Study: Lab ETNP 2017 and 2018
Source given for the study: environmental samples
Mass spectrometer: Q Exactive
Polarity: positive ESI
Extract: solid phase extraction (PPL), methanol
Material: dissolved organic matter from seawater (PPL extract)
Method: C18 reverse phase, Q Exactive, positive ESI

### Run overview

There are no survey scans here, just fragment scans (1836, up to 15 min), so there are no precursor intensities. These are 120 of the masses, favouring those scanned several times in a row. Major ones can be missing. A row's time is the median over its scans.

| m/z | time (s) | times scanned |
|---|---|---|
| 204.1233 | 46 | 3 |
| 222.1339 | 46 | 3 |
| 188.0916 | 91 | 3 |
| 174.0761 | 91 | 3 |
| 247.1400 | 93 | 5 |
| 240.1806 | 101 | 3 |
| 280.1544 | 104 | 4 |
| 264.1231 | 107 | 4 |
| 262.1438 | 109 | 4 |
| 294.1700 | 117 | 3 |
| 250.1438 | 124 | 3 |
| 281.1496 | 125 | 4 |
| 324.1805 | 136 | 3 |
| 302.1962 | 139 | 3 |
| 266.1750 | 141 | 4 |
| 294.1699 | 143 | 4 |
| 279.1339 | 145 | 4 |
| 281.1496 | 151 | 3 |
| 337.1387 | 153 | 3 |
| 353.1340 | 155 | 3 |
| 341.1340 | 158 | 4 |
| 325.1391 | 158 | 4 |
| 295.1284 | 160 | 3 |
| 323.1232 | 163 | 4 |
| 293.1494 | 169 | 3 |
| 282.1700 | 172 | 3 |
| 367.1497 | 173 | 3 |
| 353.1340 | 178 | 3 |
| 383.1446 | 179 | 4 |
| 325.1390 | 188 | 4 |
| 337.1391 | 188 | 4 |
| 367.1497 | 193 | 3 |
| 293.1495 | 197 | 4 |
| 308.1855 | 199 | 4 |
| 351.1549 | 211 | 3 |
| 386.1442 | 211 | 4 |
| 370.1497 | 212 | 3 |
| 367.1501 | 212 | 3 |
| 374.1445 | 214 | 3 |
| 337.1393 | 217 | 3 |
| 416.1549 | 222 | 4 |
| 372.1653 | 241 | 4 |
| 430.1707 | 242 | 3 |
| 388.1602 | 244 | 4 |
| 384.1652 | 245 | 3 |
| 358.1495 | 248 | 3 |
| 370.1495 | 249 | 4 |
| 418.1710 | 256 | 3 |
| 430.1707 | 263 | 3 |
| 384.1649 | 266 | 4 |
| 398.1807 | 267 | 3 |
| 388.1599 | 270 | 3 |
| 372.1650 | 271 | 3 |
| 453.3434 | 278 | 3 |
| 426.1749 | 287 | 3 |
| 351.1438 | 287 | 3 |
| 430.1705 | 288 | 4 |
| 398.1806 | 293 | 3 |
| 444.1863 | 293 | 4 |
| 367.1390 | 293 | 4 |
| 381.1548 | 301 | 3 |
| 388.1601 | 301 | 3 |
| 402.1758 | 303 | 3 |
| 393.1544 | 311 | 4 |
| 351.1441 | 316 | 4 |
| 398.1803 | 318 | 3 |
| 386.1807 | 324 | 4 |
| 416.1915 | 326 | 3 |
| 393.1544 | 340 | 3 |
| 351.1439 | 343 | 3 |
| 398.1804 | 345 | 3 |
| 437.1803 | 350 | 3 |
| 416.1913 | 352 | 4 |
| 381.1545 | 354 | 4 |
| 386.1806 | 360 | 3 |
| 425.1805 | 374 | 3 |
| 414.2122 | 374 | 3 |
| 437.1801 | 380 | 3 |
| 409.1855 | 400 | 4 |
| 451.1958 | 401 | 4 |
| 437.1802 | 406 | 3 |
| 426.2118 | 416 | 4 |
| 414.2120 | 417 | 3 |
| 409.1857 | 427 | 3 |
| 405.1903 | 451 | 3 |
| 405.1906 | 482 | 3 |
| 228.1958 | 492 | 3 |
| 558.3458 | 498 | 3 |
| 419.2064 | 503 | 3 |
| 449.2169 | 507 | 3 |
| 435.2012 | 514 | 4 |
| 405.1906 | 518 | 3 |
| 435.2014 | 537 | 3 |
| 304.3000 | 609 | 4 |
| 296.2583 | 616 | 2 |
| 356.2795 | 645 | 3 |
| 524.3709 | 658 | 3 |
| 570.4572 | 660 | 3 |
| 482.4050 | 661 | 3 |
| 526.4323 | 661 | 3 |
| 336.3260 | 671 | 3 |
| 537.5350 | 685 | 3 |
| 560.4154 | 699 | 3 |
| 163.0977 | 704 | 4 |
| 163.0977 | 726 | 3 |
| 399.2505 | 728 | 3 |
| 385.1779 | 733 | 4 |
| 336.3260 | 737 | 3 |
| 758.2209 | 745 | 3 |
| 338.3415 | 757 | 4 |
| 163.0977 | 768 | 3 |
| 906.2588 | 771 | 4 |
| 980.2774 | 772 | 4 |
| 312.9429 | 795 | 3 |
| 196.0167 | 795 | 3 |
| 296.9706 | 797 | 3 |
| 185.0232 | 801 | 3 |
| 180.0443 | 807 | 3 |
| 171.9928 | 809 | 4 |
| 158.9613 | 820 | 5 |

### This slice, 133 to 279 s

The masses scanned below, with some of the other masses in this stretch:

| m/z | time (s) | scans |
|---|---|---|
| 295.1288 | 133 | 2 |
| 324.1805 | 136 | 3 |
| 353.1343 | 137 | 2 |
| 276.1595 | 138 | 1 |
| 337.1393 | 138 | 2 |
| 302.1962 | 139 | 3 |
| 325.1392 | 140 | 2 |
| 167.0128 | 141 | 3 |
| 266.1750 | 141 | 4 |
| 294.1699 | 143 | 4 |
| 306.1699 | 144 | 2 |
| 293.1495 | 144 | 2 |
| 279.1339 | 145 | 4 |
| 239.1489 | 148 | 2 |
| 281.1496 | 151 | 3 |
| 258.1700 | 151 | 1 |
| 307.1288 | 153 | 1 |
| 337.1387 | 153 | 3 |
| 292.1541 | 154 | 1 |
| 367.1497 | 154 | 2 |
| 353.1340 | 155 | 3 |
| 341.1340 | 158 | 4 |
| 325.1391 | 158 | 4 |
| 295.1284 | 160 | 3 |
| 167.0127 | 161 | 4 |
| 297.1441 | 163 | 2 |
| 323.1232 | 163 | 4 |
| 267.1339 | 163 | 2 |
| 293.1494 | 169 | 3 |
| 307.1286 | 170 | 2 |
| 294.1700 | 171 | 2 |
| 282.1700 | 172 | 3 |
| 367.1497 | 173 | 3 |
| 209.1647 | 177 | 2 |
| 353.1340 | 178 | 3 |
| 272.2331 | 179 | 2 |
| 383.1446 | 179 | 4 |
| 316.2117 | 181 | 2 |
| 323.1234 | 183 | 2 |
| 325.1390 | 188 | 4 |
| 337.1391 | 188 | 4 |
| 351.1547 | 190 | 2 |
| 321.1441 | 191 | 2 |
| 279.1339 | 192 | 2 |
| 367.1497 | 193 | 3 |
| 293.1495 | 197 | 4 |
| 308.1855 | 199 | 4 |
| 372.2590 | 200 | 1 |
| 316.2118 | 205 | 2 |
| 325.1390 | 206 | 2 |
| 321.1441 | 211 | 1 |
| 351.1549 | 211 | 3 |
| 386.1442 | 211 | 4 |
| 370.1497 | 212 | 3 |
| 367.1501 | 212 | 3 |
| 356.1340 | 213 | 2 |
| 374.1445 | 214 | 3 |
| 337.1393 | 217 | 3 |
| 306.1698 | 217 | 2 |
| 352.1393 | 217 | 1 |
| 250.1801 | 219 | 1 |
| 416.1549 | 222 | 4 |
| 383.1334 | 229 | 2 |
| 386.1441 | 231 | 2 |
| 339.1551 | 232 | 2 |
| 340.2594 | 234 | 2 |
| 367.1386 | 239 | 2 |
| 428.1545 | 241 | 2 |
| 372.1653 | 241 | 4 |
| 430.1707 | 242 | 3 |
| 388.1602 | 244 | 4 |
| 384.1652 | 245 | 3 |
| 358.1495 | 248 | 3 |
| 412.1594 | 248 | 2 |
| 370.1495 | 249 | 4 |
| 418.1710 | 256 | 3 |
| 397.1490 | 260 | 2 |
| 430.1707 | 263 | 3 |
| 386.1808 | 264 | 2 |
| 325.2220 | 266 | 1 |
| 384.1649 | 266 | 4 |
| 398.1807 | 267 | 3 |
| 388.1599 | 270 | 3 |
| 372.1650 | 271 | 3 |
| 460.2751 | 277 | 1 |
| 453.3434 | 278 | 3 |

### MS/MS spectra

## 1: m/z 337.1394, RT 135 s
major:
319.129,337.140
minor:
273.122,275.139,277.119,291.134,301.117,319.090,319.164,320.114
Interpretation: C16H21N2O6+; most likely C16H20N2O6 as [M+H]+. No structure assigned.
Peaks: 337.140 C16H21N2O6+ (precursor); 319.129 C16H19N2O5+ loss of H2O; 291.134 C15H19N2O4+ loss of CH2O2; 277.119 C14H17N2O4+ loss of C2H4O2; 275.139 C15H19N2O3+ loss of CH2O3

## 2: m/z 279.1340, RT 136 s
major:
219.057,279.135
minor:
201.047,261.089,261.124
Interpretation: Ion formula C14H19N2O4+; adduct and structure open. A better scan would help confirm this.

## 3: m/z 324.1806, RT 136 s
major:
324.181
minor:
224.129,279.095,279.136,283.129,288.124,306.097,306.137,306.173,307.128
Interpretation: Tentative composition C17H26NO5+. A better scan would help confirm this.

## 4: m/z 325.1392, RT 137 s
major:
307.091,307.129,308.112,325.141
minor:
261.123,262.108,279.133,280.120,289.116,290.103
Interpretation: C15H21N2O6+; most likely C15H20N2O6 as [M+H]+. No structure assigned.
Peaks: 325.141 C15H21N2O6+ (precursor); 307.129 C15H19N2O5+ loss of H2O; 290.103 C15H16NO5+ loss of H2O + NH3; 279.133 C14H19N2O4+ loss of CH2O2; 262.108 C14H16NO4+ loss of CH5NO2; 261.123 C14H17N2O3+ loss of CH2O2 + H2O

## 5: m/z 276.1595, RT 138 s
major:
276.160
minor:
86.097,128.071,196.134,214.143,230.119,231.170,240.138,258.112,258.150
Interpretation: Ion formula C16H22NO3+; adduct and structure open.
Peaks: 276.160 C16H22NO3+ (precursor); 240.138 C16H18NO+ loss of 2 H2O; 230.119 C14H16NO2+ loss of C2H6O; 196.134 C11H18NO2+ loss of C5H4O; 128.071 C6H10NO2+ loss of C10H12O; 86.097 C5H12N+ loss of C11H10O3
Chance of each structure for C16H21NO3 [M+H]+: 0.41 Annotine, CC12CC34C5CCCN3CC=CC4(O)C1CC5OC2=O; 0.13 CC1CC(=O)C23CCCN4CCCC42C(=O)C(O)=C3C1; 0.06 CC1CC23C4=C(O)C(=O)C(C1O)C2CCCN3CC=C4; 0.03 CC1CN2C(=O)C3CCCC(=O)C4=C(O)C1CC2C43C; 0.37 none of these

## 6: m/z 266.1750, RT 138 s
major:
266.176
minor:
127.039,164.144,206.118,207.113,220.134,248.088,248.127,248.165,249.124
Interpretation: Ion formula C15H24NO3+; adduct and structure open. A better scan would help confirm this.

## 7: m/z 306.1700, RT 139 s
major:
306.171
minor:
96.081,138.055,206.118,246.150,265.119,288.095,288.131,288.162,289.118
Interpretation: Tentative composition C17H24NO4+.

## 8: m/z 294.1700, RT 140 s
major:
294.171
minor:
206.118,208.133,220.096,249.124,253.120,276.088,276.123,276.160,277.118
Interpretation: Tentative composition C16H24NO4+. A better scan would help confirm this.
Peaks: 294.171 C16H24NO4+ (precursor); 276.160 C16H22NO3+ loss of H2O; 220.096 C12H14NO3+ loss of C4H10O; 208.133 C12H18NO2+ loss of C4H6O2; 206.118 C12H16NO2+ loss of C4H8O2

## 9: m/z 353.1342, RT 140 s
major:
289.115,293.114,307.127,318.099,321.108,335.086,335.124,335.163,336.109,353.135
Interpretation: Tentative composition C16H21N2O7+.
Peaks: 353.135 C16H21N2O7+ (precursor); 336.109 C16H18NO7+ loss of NH3; 335.124 C16H19N2O6+ loss of H2O; 321.108 C15H17N2O6+ loss of CH4O; 293.114 C14H17N2O5+ loss of C2H4O2; 289.115 C12H19NO7+•

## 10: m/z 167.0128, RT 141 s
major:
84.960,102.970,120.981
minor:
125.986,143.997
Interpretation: Likely inorganic or metal-containing ion.

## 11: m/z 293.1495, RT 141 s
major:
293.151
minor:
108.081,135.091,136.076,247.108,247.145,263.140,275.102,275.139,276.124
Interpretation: Tentative composition C15H21N2O4+.
Peaks: 293.151 C15H21N2O4+ (precursor); 275.139 C15H19N2O3+ loss of H2O; 263.140 C14H19N2O3+ loss of CH2O; 247.145 C14H19N2O2+ loss of CH2O2; 247.108 C13H15N2O3+ loss of C2H6O; 136.076 C8H10NO+ loss of C7H11NO3; 135.091 C8H11N2+ loss of C7H10O4; 108.081 C7H10N+ loss of C8H11NO4
Chance of each structure for C15H20N2O4 [M+H]+: 0.10 Epiderstatin, CC1CC(C)C(O)=NC1=CC(=O)CC1CC(=O)N=C(O)C1; 0.03 CC1=C(N2CC(O)C3(CC4CCC(C3)N4)C2=O)COC1=O; 0.87 none of these

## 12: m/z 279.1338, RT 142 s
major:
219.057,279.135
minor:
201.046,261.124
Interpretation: Ion formula C14H19N2O4+; adduct and structure open. A better scan would help confirm this.

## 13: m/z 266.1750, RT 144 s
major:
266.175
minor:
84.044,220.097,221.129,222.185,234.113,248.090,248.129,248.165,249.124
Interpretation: Ion formula C15H24NO3+; adduct and structure open.

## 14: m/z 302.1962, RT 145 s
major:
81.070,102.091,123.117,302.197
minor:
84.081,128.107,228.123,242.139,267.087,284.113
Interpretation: [M+H]+ of C15H27NO5; best candidate, uncertain: CC1(C)CC(OC(=O)CCC(=O)O)CC(C)(C)N1CCO.
Peaks: 302.197 C15H28NO5+ (precursor); 242.139 C12H20NO4+ loss of C3H8O; 228.123 C11H18NO4+ loss of C4H10O; 123.117 C9H15+ loss of C6H13NO5; 102.091 C5H12NO+; 84.081 C5H10N+; 81.070 C6H9+
Chance of each structure for C15H27NO5 [M+H]+: 0.63 CC1(C)CC(OC(=O)CCC(=O)O)CC(C)(C)N1CCO; 0.05 CC1(C)CC(O)CC(C)(C)N1CCOC(=O)CCC(=O)O; 0.04 CCON1C(C)(C)CC(OC(=O)CCC(=O)O)CC1(C)C; 0.03 CC(O)N1C(C)(C)CC(OC(=O)CCC(=O)O)CC1(C)C; 0.25 none of these

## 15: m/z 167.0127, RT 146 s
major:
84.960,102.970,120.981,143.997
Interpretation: Likely inorganic or metal-containing ion.

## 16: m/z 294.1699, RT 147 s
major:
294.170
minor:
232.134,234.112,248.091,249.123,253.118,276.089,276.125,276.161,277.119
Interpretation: Ion formula C16H24NO4+; adduct and structure open. A better scan would help confirm this.

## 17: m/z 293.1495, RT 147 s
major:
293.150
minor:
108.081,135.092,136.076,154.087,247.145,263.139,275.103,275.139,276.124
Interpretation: C15H21N2O4+; most likely C15H20N2O4 as [M+H]+. No structure assigned.
Peaks: 293.150 C15H21N2O4+ (precursor); 276.124 C15H18NO4+ loss of NH3; 275.139 C15H19N2O3+ loss of H2O; 263.139 C14H19N2O3+ loss of CH2O; 154.087 C8H12NO2+ loss of C7H9NO2; 136.076 C8H10NO+ loss of C7H11NO3; 135.092 C8H11N2+ loss of C7H10O4; 108.081 C7H10N+ loss of C8H11NO4

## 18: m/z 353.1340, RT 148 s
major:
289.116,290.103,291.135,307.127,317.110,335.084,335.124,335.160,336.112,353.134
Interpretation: Tentative composition C16H21N2O7+.
Peaks: 353.134 C16H21N2O7+ (precursor); 335.124 C16H19N2O6+ loss of H2O; 291.135 C15H19N2O4+ loss of CH2O3; 290.103 C15H16NO5+ loss of CH5NO2; 289.116 C12H19NO7+•

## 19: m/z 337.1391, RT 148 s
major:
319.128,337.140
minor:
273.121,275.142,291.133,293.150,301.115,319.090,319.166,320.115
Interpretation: Ion formula C16H21N2O6+; adduct and structure open.

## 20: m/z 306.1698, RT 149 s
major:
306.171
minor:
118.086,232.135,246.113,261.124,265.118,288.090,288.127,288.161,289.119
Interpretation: Ion formula C17H24NO4+; adduct and structure open.

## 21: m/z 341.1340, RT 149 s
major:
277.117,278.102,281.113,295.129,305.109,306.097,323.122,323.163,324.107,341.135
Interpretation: Ion formula C15H21N2O7+; adduct and structure open.
Peaks: 341.135 C15H21N2O7+ (precursor); 306.097 C15H16NO6+ loss of H2O + NH3; 295.129 C14H19N2O5+ loss of CH2O2; 281.113 C13H17N2O5+ loss of C2H4O2; 278.102 C14H16NO5+ loss of CH5NO2

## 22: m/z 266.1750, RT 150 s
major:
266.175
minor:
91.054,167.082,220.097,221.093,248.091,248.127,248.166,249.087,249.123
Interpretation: Ion formula C15H24NO3+; adduct and structure open.

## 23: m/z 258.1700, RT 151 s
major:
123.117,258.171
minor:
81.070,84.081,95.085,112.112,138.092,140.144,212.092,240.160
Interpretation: C13H24NO4+; most likely C13H23NO4 as [M+H]+. No structure assigned.
Peaks: 258.171 C13H24NO4+ (precursor); 240.160 C13H22NO3+ loss of H2O; 140.144 C9H18N+ loss of C4H6O4; 138.092 C8H12NO+ loss of C5H12O3; 123.117 C9H15+ loss of C4H9NO4; 112.112 C7H14N+ loss of C6H10O4; 95.085 C7H11+ loss of C6H13NO4; 84.081 C5H10N+ loss of C8H14O4; 81.070 C6H9+ loss of C7H15NO4
Chance of each structure for C13H23NO4 [M+H]+: 0.49 4-oxo-4-(2,2,6,6-tetramethylpiperidin-4-yl)oxybutanoic acid, CC1(C)CC(OC(=O)CCC(=O)O)CC(C)(C)N1; 0.51 none of these

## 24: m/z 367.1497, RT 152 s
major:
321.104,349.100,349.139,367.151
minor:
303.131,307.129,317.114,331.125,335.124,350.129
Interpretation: Ion formula C17H23N2O7+; adduct and structure open. A better scan would help confirm this.
Peaks: 367.151 C17H23N2O7+ (precursor); 349.139 C17H21N2O6+ loss of H2O; 335.124 C16H19N2O6+ loss of CH4O; 317.114 C16H17N2O5+; 307.129 C15H19N2O5+ loss of C2H4O2; 303.131 C13H21NO7+•

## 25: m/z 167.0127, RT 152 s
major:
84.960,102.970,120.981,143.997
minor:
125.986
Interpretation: Likely inorganic or metal-containing ion.

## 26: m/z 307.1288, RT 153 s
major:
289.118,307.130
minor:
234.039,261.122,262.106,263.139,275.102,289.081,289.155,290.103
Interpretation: Tentative composition C15H19N2O5+.
Peaks: 307.130 C15H19N2O5+ (precursor); 290.103 C15H16NO5+ loss of NH3; 289.118 C15H17N2O4+ loss of H2O; 275.102 C14H15N2O4+ loss of CH4O; 263.139 C14H19N2O3+ loss of CO2; 234.039 C11H8NO5+ loss of C4H11N

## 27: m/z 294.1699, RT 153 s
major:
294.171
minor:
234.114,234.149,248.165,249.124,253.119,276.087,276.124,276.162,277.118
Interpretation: Tentative composition C16H24NO4+.

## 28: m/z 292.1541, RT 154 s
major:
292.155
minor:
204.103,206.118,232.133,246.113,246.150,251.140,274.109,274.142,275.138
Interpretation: C16H22NO4+; most likely C16H21NO4 as [M+H]+. No structure assigned.
Peaks: 292.155 C16H22NO4+ (precursor); 246.150 C15H20NO2+ loss of CH2O2; 246.113 C14H16NO3+ loss of C2H6O; 232.133 C14H18NO2+ loss of C2H4O2; 206.118 C12H16NO2+ loss of C4H6O2; 204.103 C12H14NO2+ loss of C4H8O2
Chance of each structure for C16H21NO4 [M+H]+: 0.14 4-cyano-4-(3,4-dimethoxyphenyl)-5-methylhexanoic acid, COc1ccc(C(C#N)(CCC(=O)O)C(C)C)cc1OC; 0.86 none of these

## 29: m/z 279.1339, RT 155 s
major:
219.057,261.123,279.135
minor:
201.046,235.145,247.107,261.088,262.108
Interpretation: Ion formula C14H19N2O4+; adduct and structure open. A better scan would help confirm this.

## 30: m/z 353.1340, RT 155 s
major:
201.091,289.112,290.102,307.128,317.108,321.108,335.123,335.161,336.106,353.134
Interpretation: Tentative composition C16H21N2O7+.
Peaks: 353.134 C16H21N2O7+ (precursor); 335.123 C16H19N2O6+ loss of H2O; 321.108 C15H17N2O6+ loss of CH4O; 290.102 C15H16NO5+ loss of CH5NO2; 201.091 C13H13O2+ loss of C3H8N2O5

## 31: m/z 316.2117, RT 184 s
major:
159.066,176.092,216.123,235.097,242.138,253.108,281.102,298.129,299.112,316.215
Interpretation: C16H30NO5+; most likely C16H29NO5 as [M+H]+. No structure assigned.
Peaks: 316.215 C16H30NO5+ (precursor); 242.138 C12H20NO4+ loss of C4H10O; 216.123 C10H18NO4+ loss of C6H12O; 176.092 C7H14NO4+ loss of C9H16O; 159.066 C7H11O4+ loss of C9H19NO
Chance of each structure: 0.16 Artemether, COC1OC2OC3(C)CCC4C(C)CCC(C1C)C24OO3 as [M+NH4]+; 0.08 COC(=O)CCC(=O)OCCN1C(C)(C)CC(O)CC1(C)C as [M+H]+; 0.07 C=C(CC(=O)OC)OOCCN1C(C)(C)CC(O)CC1(C)C as [M+H]+; 0.04 COC(=O)CCC(=O)OCCN1C(C)(C)CCC(O)C1(C)C as [M+H]+; 0.65 none of these

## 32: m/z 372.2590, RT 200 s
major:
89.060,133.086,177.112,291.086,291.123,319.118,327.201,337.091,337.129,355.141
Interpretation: C16H38NO8+; most likely C16H34O8 as [M+NH4]+. No structure assigned. A better scan would help confirm this.
Peaks: 327.201 C14H31O8+ loss of C2H7N; 177.112 C8H17O4+; 133.086 C6H13O3+; 89.060 C4H9O2+

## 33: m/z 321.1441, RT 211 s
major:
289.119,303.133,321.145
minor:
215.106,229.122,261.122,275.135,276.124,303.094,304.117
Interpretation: Tentative composition C16H21N2O5+.
Peaks: 321.145 C16H21N2O5+ (precursor); 304.117 C16H18NO5+ loss of NH3; 289.119 C15H17N2O4+ loss of CH4O; 229.122 C15H17O2+ loss of CH4N2O3
Chance of each structure for C16H20N2O5 [M+H]+: 0.08 CC1CCC2C(OC(=O)C23CCN=N3)C2(C)OC(=O)C=CC12O; 0.07 CC1CCC2C(OC(=O)C23CCN=N3)C(C)(O)C12C=CC(=O)O2; 0.85 none of these

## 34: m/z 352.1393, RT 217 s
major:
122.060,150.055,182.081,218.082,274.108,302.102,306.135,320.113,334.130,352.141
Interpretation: C17H22NO7+; most likely C17H21NO7 as [M+H]+. No structure assigned.
Peaks: 352.141 C17H22NO7+ (precursor); 334.130 C17H20NO6+ loss of H2O; 320.113 C16H18NO6+ loss of CH4O; 302.102 C16H16NO5+; 274.108 C15H16NO4+ loss of C2H6O3; 218.082 C12H12NO3+ loss of C5H10O4; 182.081 C9H12NO3+ loss of C8H10O4; 150.055 C8H8NO2+; 122.060 C7H8NO+

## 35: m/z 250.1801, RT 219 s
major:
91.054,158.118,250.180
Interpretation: C15H24NO2+; most likely C15H24NO2 as [M]+. No structure assigned.
Peaks: 250.180 C15H24NO2+ (precursor); 158.118 C8H16NO2+ loss of C7H8; 91.054 C7H7+ loss of C8H17NO2
Chance of each structure: 0.21 C[N+](C)(CCCCCC(=O)O)Cc1ccccc1 as [M]+ (in silico); 0.03 8-(benzylamino)octanoic acid, O=C(O)CCCCCCCNCc1ccccc1 as [M+H]+; 0.76 none of these

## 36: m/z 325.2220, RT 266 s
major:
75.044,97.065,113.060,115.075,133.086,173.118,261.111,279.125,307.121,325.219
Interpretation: C15H33O7+; most likely C15H32O7 as [M+H]+. No structure assigned.
Peaks: 325.219 C15H33O7+ (precursor); 173.118 C9H17O3+; 133.086 C6H13O3+ loss of C9H20O4; 115.075 C6H11O2+; 113.060 C6H9O2+; 97.065 C6H9O+; 75.044 C3H7O2+

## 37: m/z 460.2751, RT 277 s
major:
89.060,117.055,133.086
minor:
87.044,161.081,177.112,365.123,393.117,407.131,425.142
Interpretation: C19H42NO11+; most likely C19H38O11 as [M+NH4]+. No structure assigned. Likely class: Carboxylic acids and derivatives.
Peaks: 177.112 C8H17O4+; 161.081 C7H13O4+; 133.086 C6H13O3+; 117.055 C5H9O3+; 89.060 C4H9O2+; 87.044 C4H7O2+
Chance of each structure for C19H38O11 [M+NH4]+: 0.23 COC(=O)COCCOCCOCCOCCOCCOCCOCCOCCO; 0.07 O=C(O)CCOCCOCCOCCOCCOCCOCCOCCOCCO; 0.70 none of these

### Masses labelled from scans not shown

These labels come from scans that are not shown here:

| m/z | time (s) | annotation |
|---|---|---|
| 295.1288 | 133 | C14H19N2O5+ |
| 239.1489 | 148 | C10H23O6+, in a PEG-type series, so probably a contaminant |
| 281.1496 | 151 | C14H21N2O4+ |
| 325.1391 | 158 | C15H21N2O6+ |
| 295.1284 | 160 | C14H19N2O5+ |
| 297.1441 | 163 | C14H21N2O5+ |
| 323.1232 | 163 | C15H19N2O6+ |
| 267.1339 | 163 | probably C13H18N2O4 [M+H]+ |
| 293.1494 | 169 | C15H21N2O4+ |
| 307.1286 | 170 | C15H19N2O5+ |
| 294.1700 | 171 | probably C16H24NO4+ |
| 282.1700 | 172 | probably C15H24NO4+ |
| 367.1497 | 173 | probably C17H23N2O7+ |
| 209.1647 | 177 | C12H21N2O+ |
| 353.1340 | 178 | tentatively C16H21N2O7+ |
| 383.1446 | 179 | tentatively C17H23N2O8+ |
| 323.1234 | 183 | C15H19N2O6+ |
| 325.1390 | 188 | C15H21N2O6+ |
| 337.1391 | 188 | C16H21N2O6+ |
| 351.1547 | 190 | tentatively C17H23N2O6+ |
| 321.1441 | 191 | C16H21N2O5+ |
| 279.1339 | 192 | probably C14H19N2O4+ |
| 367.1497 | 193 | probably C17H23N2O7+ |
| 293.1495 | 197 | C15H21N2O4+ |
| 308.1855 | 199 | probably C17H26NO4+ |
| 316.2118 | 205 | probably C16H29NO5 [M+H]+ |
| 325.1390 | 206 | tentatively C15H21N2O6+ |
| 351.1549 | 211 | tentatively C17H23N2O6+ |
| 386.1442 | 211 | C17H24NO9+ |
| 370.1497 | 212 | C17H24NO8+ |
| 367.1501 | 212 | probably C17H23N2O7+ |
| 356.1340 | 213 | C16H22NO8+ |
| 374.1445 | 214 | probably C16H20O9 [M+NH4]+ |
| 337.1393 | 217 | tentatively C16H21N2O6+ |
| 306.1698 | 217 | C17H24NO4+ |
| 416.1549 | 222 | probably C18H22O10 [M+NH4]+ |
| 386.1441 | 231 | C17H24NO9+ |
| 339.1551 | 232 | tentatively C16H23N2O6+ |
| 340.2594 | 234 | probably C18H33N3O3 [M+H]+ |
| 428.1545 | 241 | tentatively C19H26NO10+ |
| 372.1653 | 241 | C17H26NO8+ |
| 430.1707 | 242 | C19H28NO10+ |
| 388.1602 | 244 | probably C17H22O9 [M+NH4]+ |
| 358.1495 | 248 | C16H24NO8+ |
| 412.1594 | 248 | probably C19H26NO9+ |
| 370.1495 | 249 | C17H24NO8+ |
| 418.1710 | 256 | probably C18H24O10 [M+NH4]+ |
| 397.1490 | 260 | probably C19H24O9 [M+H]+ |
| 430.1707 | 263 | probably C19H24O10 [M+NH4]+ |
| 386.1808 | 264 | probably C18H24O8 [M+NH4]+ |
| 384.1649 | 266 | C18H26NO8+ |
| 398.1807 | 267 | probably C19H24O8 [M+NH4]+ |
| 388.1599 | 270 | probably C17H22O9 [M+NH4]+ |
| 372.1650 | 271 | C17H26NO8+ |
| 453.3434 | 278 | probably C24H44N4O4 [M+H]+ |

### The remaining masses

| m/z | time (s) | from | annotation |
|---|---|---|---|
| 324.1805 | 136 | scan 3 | tentatively C17H26NO5+ |
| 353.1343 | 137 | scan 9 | tentatively C16H21N2O7+ |
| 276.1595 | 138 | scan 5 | C16H22NO3+ |
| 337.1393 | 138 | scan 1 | probably C16H20N2O6 [M+H]+ |
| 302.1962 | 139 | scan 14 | tentatively CC1(C)CC(OC(=O)CCC(=O)O)CC(C)(C)N1CCO, C15H27NO5 [M+H]+, usually a lab contaminant |
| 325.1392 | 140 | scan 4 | probably C15H20N2O6 [M+H]+ |
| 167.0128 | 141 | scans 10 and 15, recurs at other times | probably an inorganic or metal-containing ion (perhaps background, or a peak's tail) |
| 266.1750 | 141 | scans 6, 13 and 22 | probably C15H24NO3+ |
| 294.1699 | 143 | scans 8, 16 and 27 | tentatively C16H24NO4+ |
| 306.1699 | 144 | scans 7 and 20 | tentatively C17H24NO4+ |
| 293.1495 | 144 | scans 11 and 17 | probably C15H20N2O4 [M+H]+ |
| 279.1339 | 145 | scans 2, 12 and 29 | probably C14H19N2O4+ |
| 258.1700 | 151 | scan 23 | probably C13H23NO4 [M+H]+ |
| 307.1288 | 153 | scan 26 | tentatively C15H19N2O5+ |
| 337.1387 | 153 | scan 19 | probably C16H21N2O6+ |
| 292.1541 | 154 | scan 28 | probably C16H21NO4 [M+H]+ |
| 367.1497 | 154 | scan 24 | probably C17H23N2O7+ |
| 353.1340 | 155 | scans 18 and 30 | tentatively C16H21N2O7+ |
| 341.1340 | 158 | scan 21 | C15H21N2O7+ |
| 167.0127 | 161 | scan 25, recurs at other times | probably an inorganic or metal-containing ion (perhaps background, or a peak's tail) |
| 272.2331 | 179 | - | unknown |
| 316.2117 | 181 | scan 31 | probably C16H29NO5 [M+H]+ |
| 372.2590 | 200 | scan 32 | probably C16H34O8 [M+NH4]+, in a PEG-type series, so probably a contaminant |
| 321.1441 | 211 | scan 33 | tentatively C16H21N2O5+ |
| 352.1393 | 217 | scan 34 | probably C17H21NO7 [M+H]+ |
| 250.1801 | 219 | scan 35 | probably C15H24NO2 [M]+ |
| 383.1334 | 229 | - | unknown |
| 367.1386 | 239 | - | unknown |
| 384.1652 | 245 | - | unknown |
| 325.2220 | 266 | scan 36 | probably C15H32O7 [M+H]+ |
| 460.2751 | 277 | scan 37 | probably C19H38O11 [M+NH4]+, in a PEG-type series, so probably a contaminant |